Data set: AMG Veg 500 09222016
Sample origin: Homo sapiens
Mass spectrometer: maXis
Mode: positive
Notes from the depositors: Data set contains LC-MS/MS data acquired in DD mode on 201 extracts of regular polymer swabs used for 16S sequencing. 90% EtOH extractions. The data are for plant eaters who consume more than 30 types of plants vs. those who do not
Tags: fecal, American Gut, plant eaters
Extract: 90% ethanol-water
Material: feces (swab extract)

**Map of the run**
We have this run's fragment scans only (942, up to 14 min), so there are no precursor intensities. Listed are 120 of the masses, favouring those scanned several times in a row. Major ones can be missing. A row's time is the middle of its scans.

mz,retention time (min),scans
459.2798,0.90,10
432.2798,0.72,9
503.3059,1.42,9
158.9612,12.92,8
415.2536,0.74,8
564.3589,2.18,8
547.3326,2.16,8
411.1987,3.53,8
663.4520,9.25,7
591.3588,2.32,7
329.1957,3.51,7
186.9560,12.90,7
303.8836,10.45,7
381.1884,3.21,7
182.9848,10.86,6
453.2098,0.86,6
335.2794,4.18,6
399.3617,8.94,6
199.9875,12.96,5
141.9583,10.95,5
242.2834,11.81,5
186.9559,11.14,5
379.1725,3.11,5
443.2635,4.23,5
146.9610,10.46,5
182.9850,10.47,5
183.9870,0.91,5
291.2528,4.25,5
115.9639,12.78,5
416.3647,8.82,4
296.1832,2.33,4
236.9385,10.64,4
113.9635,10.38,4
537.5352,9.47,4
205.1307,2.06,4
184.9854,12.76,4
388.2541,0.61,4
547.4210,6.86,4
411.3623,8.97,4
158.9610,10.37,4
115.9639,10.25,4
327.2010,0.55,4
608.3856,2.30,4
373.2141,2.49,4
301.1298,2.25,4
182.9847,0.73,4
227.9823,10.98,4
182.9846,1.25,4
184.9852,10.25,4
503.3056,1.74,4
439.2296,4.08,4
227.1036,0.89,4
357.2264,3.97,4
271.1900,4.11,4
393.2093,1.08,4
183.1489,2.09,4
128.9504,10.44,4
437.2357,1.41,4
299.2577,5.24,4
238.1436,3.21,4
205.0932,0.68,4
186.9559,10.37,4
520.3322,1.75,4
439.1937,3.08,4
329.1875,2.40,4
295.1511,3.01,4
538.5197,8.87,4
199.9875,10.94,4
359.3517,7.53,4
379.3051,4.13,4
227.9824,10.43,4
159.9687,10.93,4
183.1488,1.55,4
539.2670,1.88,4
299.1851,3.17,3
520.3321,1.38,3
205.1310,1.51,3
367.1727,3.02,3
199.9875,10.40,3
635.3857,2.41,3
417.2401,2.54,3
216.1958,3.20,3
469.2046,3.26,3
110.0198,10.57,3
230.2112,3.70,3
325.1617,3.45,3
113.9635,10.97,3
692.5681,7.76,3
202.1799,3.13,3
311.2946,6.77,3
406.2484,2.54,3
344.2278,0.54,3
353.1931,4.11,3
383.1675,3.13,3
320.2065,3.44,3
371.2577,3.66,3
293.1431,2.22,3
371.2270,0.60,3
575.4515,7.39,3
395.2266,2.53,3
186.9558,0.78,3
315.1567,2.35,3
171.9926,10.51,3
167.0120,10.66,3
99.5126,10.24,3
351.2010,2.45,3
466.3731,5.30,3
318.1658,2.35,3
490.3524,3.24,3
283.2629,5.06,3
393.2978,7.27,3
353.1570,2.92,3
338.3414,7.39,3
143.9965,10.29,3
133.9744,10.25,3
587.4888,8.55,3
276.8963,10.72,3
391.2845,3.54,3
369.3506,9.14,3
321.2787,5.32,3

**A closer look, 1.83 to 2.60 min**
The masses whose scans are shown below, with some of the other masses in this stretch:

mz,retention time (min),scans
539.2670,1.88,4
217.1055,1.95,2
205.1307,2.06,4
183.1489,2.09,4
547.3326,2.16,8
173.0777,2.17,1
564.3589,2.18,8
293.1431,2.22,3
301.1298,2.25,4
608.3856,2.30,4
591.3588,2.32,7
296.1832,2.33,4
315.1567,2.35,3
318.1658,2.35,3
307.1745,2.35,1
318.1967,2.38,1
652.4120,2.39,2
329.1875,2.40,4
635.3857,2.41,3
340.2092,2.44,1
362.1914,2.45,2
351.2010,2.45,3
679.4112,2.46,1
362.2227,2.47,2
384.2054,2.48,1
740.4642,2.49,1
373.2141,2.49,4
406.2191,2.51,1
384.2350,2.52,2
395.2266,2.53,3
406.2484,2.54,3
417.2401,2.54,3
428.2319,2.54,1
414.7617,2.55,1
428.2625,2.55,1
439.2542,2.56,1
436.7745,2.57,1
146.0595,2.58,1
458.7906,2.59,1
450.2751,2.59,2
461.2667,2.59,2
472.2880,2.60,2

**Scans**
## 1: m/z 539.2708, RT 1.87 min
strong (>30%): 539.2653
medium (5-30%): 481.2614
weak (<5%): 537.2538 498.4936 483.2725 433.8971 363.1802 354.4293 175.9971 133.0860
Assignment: Fragments with one fitting formula: 133.0860 C6H13O3+. Commonly read as 133.0860 (polyethylene glycol unit), though other structures fit.

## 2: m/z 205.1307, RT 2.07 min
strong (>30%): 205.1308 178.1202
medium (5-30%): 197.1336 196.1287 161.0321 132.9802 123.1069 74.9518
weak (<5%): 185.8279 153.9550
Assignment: Mass differences fit HCN to 178.1202. Tentative composition C10H18N2NaO+. This scan alone may not settle the call.

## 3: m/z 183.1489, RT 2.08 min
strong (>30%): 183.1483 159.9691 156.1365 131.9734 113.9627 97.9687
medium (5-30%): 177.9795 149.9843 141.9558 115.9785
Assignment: Reads as inorganic or metal-containing ion. This scan alone may not settle the call. (p = 0.78)

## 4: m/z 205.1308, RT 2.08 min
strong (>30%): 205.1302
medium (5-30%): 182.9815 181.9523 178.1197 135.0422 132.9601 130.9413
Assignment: Mass differences fit HCN to 178.1197. Ion formula C10H18N2NaO+; adduct and structure open. This ion alone may not settle the call.

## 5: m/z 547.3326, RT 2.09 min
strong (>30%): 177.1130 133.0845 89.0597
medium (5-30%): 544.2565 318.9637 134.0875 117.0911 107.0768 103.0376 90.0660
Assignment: Ion formula C24H51O13+; adduct and structure open.

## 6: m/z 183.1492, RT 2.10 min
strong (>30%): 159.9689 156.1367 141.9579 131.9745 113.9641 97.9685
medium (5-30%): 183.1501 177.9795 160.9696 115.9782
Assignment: Reads as inorganic or metal-containing ion. This scan alone may not settle the call. (p = 0.75)

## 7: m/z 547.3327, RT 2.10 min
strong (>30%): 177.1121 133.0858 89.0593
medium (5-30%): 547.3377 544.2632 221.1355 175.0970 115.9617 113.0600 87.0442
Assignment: [M+H]+ of C24H50O13, probably dodecaethylene glycol, OCCOCCOCCOCCOCCOCCOCCOCCOCCOCCOCCOCCO. (p = 0.83). Likely class: Organooxygen compounds.
Ranked candidates for C24H50O13 [M+H]+: dodecaethylene glycol, OCCOCCOCCOCCOCCOCCOCCOCCOCCOCCOCCOCCO 0.83; OCCOCCOCCOCCOCCOCCCCOCCOCCOCCOCCOCCOO 0.04; not listed 0.13

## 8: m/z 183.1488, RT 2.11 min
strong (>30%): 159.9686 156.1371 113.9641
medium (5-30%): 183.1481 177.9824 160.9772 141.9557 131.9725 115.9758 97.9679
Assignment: Mass differences fit HCN to 156.1371. Likely formula C10H18N2O ([M+H]+, ion C10H19N2O+). Some main peaks are unassigned, so the spectrum may be mixed.

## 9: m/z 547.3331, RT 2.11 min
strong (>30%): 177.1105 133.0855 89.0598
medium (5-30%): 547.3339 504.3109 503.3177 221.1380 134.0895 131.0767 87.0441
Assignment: [M+H]+ of C24H50O13, probably dodecaethylene glycol, OCCOCCOCCOCCOCCOCCOCCOCCOCCOCCOCCOCCO. (p = 0.83). Likely class: Organooxygen compounds.
Ranked candidates for C24H50O13 [M+H]+: dodecaethylene glycol, OCCOCCOCCOCCOCCOCCOCCOCCOCCOCCOCCOCCO 0.83; OCCOCCOCCOCCOCCOCCCCOCCOCCOCCOCCOCCOO 0.05; not listed 0.12

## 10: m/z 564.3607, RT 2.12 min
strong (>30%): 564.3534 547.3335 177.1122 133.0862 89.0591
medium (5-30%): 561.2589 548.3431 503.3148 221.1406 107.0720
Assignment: Appears at about the same time as scan 7, and together they fit one molecule, C24H50O13, as [M+H]+ there and [M+NH4]+ here. Going by this scan only: Mass differences fit NH3 to 547.3335. Fragments with one fitting formula: 133.0862 C6H13O3+, 89.0591 C4H9O2+. Commonly read as 133.0862 (polyethylene glycol unit), 89.0591 (polyethylene glycol unit), though other structures fit. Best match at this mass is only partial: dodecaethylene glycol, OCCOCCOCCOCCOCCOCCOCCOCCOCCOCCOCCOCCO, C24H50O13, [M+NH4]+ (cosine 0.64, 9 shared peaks).

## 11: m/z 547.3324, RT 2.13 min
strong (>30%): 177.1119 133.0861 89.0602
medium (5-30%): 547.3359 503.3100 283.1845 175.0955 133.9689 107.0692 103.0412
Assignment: [M+H]+ of C24H50O13, probably dodecaethylene glycol, OCCOCCOCCOCCOCCOCCOCCOCCOCCOCCOCCOCCO. (p = 0.83). Likely class: Organooxygen compounds.
Ranked candidates for C24H50O13 [M+H]+: dodecaethylene glycol, OCCOCCOCCOCCOCCOCCOCCOCCOCCOCCOCCOCCO 0.83; OCCOCCOCCOCCOCCOCCCCOCCOCCOCCOCCOCCOO 0.07; not listed 0.10

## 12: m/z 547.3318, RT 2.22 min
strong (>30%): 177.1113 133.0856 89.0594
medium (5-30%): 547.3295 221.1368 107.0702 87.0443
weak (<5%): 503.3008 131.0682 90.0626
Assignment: [M+H]+ of C24H50O13, probably dodecaethylene glycol, OCCOCCOCCOCCOCCOCCOCCOCCOCCOCCOCCOCCO. (p = 0.70). Likely class: Organooxygen compounds.
Ranked candidates for C24H50O13 [M+H]+: dodecaethylene glycol, OCCOCCOCCOCCOCCOCCOCCOCCOCCOCCOCCOCCO 0.70; not listed 0.30

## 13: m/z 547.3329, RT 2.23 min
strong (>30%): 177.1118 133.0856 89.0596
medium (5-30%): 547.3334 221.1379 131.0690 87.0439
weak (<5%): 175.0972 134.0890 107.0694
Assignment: [M+H]+ of C24H50O13, probably dodecaethylene glycol, OCCOCCOCCOCCOCCOCCOCCOCCOCCOCCOCCOCCO. (p = 0.70). Likely class: Organooxygen compounds.
Ranked candidates for C24H50O13 [M+H]+: dodecaethylene glycol, OCCOCCOCCOCCOCCOCCOCCOCCOCCOCCOCCOCCO 0.70; not listed 0.30

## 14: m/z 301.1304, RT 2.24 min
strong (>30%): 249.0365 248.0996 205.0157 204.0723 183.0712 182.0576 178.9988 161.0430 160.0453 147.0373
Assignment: Unassigned.

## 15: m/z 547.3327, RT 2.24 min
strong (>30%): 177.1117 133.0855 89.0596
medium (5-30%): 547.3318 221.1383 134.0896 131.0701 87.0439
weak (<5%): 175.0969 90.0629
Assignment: [M+H]+ of C24H50O13, probably dodecaethylene glycol, OCCOCCOCCOCCOCCOCCOCCOCCOCCOCCOCCOCCO. (p = 0.71). Likely class: Organooxygen compounds.
Ranked candidates for C24H50O13 [M+H]+: dodecaethylene glycol, OCCOCCOCCOCCOCCOCCOCCOCCOCCOCCOCCOCCO 0.71; not listed 0.29

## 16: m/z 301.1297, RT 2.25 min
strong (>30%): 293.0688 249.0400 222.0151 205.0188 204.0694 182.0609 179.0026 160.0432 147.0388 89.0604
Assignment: Fragments with one fitting formula: 89.0604 C4H9O2+. Commonly read as 89.0604 (polyethylene glycol unit), though other structures fit.

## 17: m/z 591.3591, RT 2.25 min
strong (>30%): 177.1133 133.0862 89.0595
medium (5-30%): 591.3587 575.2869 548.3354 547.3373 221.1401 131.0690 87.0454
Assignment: [M+H]+ of C26H54O14, probably HO-PEG13-OH, OCCOCCOCCOCCOCCOCCOCCOCCOCCOCCOCCOCCOCCO. (p = 0.87). Likely class: Organooxygen compounds. This scan alone may not settle the call.
Ranked candidates for C26H54O14 [M+H]+: HO-PEG13-OH, OCCOCCOCCOCCOCCOCCOCCOCCOCCOCCOCCOCCOCCO 0.87; not listed 0.13

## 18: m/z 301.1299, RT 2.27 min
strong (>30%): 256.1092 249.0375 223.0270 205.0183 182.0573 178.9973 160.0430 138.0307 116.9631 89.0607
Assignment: Mass differences fit CH3NO to 256.1092.

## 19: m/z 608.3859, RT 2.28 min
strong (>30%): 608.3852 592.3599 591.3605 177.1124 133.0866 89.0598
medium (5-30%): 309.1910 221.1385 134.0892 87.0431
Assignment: Elutes with scan 17, and together they fit one molecule, C26H54O14, as [M+H]+ there and [M+NH4]+ here. Mass differences fit NH3 to 591.3605. [M+NH4]+ of C26H54O14, probably HO-PEG13-OH, OCCOCCOCCOCCOCCOCCOCCOCCOCCOCCOCCOCCOCCO. (p = 0.85). Likely class: Organooxygen compounds.
Ranked candidates for C26H54O14 [M+NH4]+: HO-PEG13-OH, OCCOCCOCCOCCOCCOCCOCCOCCOCCOCCOCCOCCOCCO 0.85; not listed 0.15

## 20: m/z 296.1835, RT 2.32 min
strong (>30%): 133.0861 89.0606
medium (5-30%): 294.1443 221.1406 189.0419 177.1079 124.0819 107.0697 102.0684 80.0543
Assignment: Tentative composition C16H26NO4+. This scan alone may not settle the call.

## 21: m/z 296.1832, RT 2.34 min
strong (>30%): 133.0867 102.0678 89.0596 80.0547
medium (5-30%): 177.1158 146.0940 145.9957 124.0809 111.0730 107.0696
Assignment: Fragments with one fitting formula: 107.0696 C4H11O3+, 89.0596 C4H9O2+. Commonly read as 89.0596 (polyethylene glycol unit), though other structures fit.

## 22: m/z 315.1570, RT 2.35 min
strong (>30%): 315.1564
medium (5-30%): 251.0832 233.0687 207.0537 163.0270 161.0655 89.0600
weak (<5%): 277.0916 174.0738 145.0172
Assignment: Fragments with one fitting formula: 89.0600 C4H9O2+. Commonly read as 89.0600 (polyethylene glycol unit), though other structures fit.

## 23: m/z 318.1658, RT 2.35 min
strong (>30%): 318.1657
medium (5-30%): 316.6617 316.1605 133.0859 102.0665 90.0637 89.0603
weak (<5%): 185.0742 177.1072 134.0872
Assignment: Fragments with one fitting formula: 133.0859 C6H13O3+, 89.0603 C4H9O2+. Commonly read as 133.0859 (polyethylene glycol unit), 89.0603 (polyethylene glycol unit), though other structures fit.

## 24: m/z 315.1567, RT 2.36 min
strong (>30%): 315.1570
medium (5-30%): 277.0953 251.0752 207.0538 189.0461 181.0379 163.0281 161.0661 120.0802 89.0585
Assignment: Fragments with one fitting formula: 120.0802 C8H10N+. Commonly read as 120.0802 (phenylalanine immonium), though other structures fit.

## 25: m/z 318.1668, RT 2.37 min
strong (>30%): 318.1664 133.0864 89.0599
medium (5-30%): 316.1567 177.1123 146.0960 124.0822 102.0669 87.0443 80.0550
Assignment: Tentative composition C16H25NNaO4+. This ion alone may not settle the call. (p = 0.69)

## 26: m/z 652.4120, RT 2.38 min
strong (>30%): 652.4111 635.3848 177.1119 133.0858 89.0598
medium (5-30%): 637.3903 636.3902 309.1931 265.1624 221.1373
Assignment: Level 3: C28H58O15 | [M+NH4]+ | HO-PEG14-OH or isomer | OCCOCCOCCOCCOCCOCCOCCOCCOCCOCCOCCOCCOCCOCCO

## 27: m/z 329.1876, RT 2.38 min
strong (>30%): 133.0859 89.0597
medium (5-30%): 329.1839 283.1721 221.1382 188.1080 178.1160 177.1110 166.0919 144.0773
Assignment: Fragments with one fitting formula: 133.0859 C6H13O3+, 89.0597 C4H9O2+. Commonly read as 133.0859 (polyethylene glycol unit), 89.0597 (polyethylene glycol unit), though other structures fit. Formula candidates: C17H30O4P+ 0.12.

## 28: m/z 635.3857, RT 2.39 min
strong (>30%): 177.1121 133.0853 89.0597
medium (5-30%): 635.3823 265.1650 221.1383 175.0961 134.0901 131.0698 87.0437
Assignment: Appears at about the same time as scan 26, and together they fit one molecule, C28H58O15, as [M+NH4]+ there and [M+H]+ here. [M+H]+ of C28H58O15, probably HO-PEG14-OH, OCCOCCOCCOCCOCCOCCOCCOCCOCCOCCOCCOCCOCCOCCO. (p = 0.81). Likely class: Organooxygen compounds.
Ranked candidates for C28H58O15 [M+H]+: HO-PEG14-OH, OCCOCCOCCOCCOCCOCCOCCOCCOCCOCCOCCOCCOCCOCCO 0.81; not listed 0.19

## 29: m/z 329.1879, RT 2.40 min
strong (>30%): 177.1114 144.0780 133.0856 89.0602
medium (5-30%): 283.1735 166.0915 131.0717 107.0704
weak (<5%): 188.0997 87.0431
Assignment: Fragments with one fitting formula: 107.0704 C4H11O3+, 89.0602 C4H9O2+. Commonly read as 89.0602 (polyethylene glycol unit), though other structures fit. Formula candidates: C17H30O4P+ 0.13.

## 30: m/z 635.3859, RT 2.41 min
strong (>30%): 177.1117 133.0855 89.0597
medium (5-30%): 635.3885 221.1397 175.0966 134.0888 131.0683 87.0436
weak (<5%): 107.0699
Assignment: Appears at about the same time as scan 26, and the two masses fit one molecule, C28H58O15, as [M+NH4]+ there and [M+H]+ here. [M+H]+ of C28H58O15, probably HO-PEG14-OH, OCCOCCOCCOCCOCCOCCOCCOCCOCCOCCOCCOCCOCCOCCO. (p = 0.81). Likely class: Organooxygen compounds.
Ranked candidates for C28H58O15 [M+H]+: HO-PEG14-OH, OCCOCCOCCOCCOCCOCCOCCOCCOCCOCCOCCOCCOCCOCCO 0.81; not listed 0.19

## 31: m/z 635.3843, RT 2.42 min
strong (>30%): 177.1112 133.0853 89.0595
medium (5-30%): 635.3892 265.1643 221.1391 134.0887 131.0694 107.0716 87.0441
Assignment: Elutes with scan 26, and the two masses fit one molecule, C28H58O15, as [M+NH4]+ there and [M+H]+ here. The ion is then C28H59O15+.

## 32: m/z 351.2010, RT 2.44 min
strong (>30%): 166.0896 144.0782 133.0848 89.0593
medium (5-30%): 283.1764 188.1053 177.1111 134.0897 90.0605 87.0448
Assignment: Fragments with one fitting formula: 89.0593 C4H9O2+, 87.0448 C4H7O2+. Commonly read as 89.0593 (polyethylene glycol unit), though other structures fit.

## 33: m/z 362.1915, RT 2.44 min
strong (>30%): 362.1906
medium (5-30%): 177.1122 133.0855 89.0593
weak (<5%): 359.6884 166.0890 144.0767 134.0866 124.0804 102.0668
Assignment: Fragments with one fitting formula: 89.0593 C4H9O2+. Commonly read as 89.0593 (polyethylene glycol unit), though other structures fit. Formula candidates: C15H28N3O7+ 0.12.

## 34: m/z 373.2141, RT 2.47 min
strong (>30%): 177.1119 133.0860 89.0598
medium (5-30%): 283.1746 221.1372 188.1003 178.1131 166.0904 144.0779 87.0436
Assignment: Likely magnesium adduct ion: MgC11H33N4O8+. (p = 0.58)

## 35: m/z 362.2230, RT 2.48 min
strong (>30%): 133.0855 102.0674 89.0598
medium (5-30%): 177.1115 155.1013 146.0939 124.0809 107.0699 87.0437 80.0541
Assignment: Fragments with one fitting formula: 107.0699 C4H11O3+, 89.0598 C4H9O2+, 87.0437 C4H7O2+. Commonly read as 89.0598 (polyethylene glycol unit), though other structures fit.

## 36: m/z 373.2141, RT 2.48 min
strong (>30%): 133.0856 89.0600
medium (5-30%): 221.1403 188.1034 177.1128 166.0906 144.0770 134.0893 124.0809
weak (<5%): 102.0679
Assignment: Likely magnesium adduct ion: MgC11H33N4O8+. (p = 0.58)

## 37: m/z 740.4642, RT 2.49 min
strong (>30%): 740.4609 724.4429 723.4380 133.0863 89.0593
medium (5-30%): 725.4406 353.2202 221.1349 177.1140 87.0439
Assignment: Ion formula C32H70NO17+; adduct and structure open. (p = 0.99) Likely class: Organooxygen compounds.

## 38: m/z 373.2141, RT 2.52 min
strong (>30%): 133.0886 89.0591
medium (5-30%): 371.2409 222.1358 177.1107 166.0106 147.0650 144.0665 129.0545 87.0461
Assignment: Fragments with one fitting formula: 89.0591 C4H9O2+. Commonly read as 89.0591 (polyethylene glycol unit), though other structures fit.

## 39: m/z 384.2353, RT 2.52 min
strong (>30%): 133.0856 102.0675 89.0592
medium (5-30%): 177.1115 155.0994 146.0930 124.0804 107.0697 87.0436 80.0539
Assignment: Fragments with one fitting formula: 107.0697 C4H11O3+, 89.0592 C4H9O2+, 87.0436 C4H7O2+. Commonly read as 89.0592 (polyethylene glycol unit), though other structures fit.

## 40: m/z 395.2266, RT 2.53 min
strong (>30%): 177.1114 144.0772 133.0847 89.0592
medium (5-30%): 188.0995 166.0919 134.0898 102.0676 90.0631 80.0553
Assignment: Likely magnesium adduct ion: MgC18H33N3O5+. (p = 0.52)

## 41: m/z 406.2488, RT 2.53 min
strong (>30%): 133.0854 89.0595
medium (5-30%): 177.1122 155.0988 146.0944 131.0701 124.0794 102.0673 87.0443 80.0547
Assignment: Fragments with one fitting formula: 89.0595 C4H9O2+, 87.0443 C4H7O2+. Commonly read as 89.0595 (polyethylene glycol unit), though other structures fit.

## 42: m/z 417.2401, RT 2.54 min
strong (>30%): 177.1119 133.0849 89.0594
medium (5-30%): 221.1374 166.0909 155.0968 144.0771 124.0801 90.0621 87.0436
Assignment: Likely magnesium adduct ion: MgC13H37N4O9+. (p = 0.59)

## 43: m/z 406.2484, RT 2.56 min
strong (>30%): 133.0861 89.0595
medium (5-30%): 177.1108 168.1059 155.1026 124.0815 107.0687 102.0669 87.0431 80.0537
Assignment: Fragments with one fitting formula: 133.0861 C6H13O3+, 89.0595 C4H9O2+, 87.0431 C4H7O2+. Commonly read as 133.0861 (polyethylene glycol unit), 89.0595 (polyethylene glycol unit), though other structures fit.

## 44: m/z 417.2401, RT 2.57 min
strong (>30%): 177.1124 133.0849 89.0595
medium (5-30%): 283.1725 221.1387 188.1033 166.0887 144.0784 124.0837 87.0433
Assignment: Fragments with one fitting formula: 89.0595 C4H9O2+, 87.0433 C4H7O2+. Commonly read as 89.0595 (polyethylene glycol unit), though other structures fit.

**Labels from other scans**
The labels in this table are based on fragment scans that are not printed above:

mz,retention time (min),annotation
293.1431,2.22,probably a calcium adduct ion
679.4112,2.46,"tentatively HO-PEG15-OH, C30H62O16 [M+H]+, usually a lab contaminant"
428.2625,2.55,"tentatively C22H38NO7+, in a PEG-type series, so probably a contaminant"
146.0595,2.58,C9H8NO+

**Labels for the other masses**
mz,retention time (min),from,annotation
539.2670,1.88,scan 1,unknown
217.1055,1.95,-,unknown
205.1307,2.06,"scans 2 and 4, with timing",probably [M+Na]+ of the molecule that gives 183.1489 (C10H18N2O)
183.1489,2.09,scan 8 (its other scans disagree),probably C10H18N2O [M+H]+ (the spectrum may be mixed)
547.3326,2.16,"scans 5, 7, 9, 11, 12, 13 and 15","likely dodecaethylene glycol, C24H50O13 [M+H]+, usually a lab contaminant"
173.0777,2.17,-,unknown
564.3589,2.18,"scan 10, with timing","probably [M+NH4]+ of the molecule that gives 547.3326 (likely dodecaethylene glycol), usually a lab contaminant"
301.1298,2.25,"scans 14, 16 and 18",unknown
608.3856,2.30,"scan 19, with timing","probably [M+NH4]+ of the molecule that gives 591.3588 (likely HO-PEG13-OH), usually a lab contaminant"
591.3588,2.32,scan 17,"likely HO-PEG13-OH, C26H54O14 [M+H]+, usually a lab contaminant"
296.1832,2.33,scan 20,"tentatively C16H26NO4+, in a PEG-type series, so probably a contaminant"
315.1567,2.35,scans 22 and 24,unknown
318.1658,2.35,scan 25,tentatively C16H25NNaO4+
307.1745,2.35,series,"probably an ethoxylated polymer, one of a series with steps of C2H4O"
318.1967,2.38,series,"probably an ethoxylated polymer, one of a series with steps of C2H4O"
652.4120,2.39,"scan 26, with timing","probably [M+NH4]+ of the molecule that gives 635.3857 (likely HO-PEG14-OH), usually a lab contaminant"
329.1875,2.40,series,"probably an ethoxylated polymer, one of a series with steps of C2H4O"
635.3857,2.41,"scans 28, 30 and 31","likely HO-PEG14-OH, C28H58O15 [M+H]+, usually a lab contaminant"
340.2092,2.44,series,"probably an ethoxylated polymer, one of a series with steps of C2H4O"
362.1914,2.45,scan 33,unknown
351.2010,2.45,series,"probably an ethoxylated polymer, one of a series with steps of C2H4O"
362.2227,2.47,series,"probably an ethoxylated polymer, one of a series with steps of C2H4O"
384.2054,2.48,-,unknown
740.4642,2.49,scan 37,C32H70NO17+
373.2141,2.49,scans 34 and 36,"probably a magnesium adduct ion, in a PEG-type series, so probably a contaminant"
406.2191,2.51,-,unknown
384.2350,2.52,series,"probably an ethoxylated polymer, one of a series with steps of C2H4O"
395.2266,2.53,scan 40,"probably a magnesium adduct ion, in a PEG-type series, so probably a contaminant"
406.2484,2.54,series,"probably an ethoxylated polymer, one of a series with steps of C2H4O"
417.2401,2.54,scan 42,"probably a magnesium adduct ion, in a PEG-type series, so probably a contaminant"
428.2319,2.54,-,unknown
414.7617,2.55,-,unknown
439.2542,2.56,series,"probably an ethoxylated polymer, one of a series with steps of C2H4O"
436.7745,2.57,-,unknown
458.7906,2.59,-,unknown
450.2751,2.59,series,"probably an ethoxylated polymer, one of a series with steps of C2H4O"
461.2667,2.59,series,"probably an ethoxylated polymer, one of a series with steps of C2H4O"
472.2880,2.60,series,"probably an ethoxylated polymer, one of a series with steps of C2H4O"

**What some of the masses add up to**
- At 2.09 min, 2 masses probably come from one molecule, C10H18N2O: 183.1489 [M+H]+ and 205.1307 [M+Na]+.
- At 2.16 min, 2 masses probably come from one molecule, likely dodecaethylene glycol (C24H50O13), usually a lab contaminant: 547.3326 [M+H]+ and 564.3589 [M+NH4]+.
- At 2.32 min, 2 masses probably come from one molecule, likely HO-PEG13-OH (C26H54O14), usually a lab contaminant: 591.3588 [M+H]+ and 608.3856 [M+NH4]+.
- At 2.41 min, 2 masses probably come from one molecule, likely HO-PEG14-OH (C28H58O15), usually a lab contaminant: 635.3857 [M+H]+ and 652.4120 [M+NH4]+.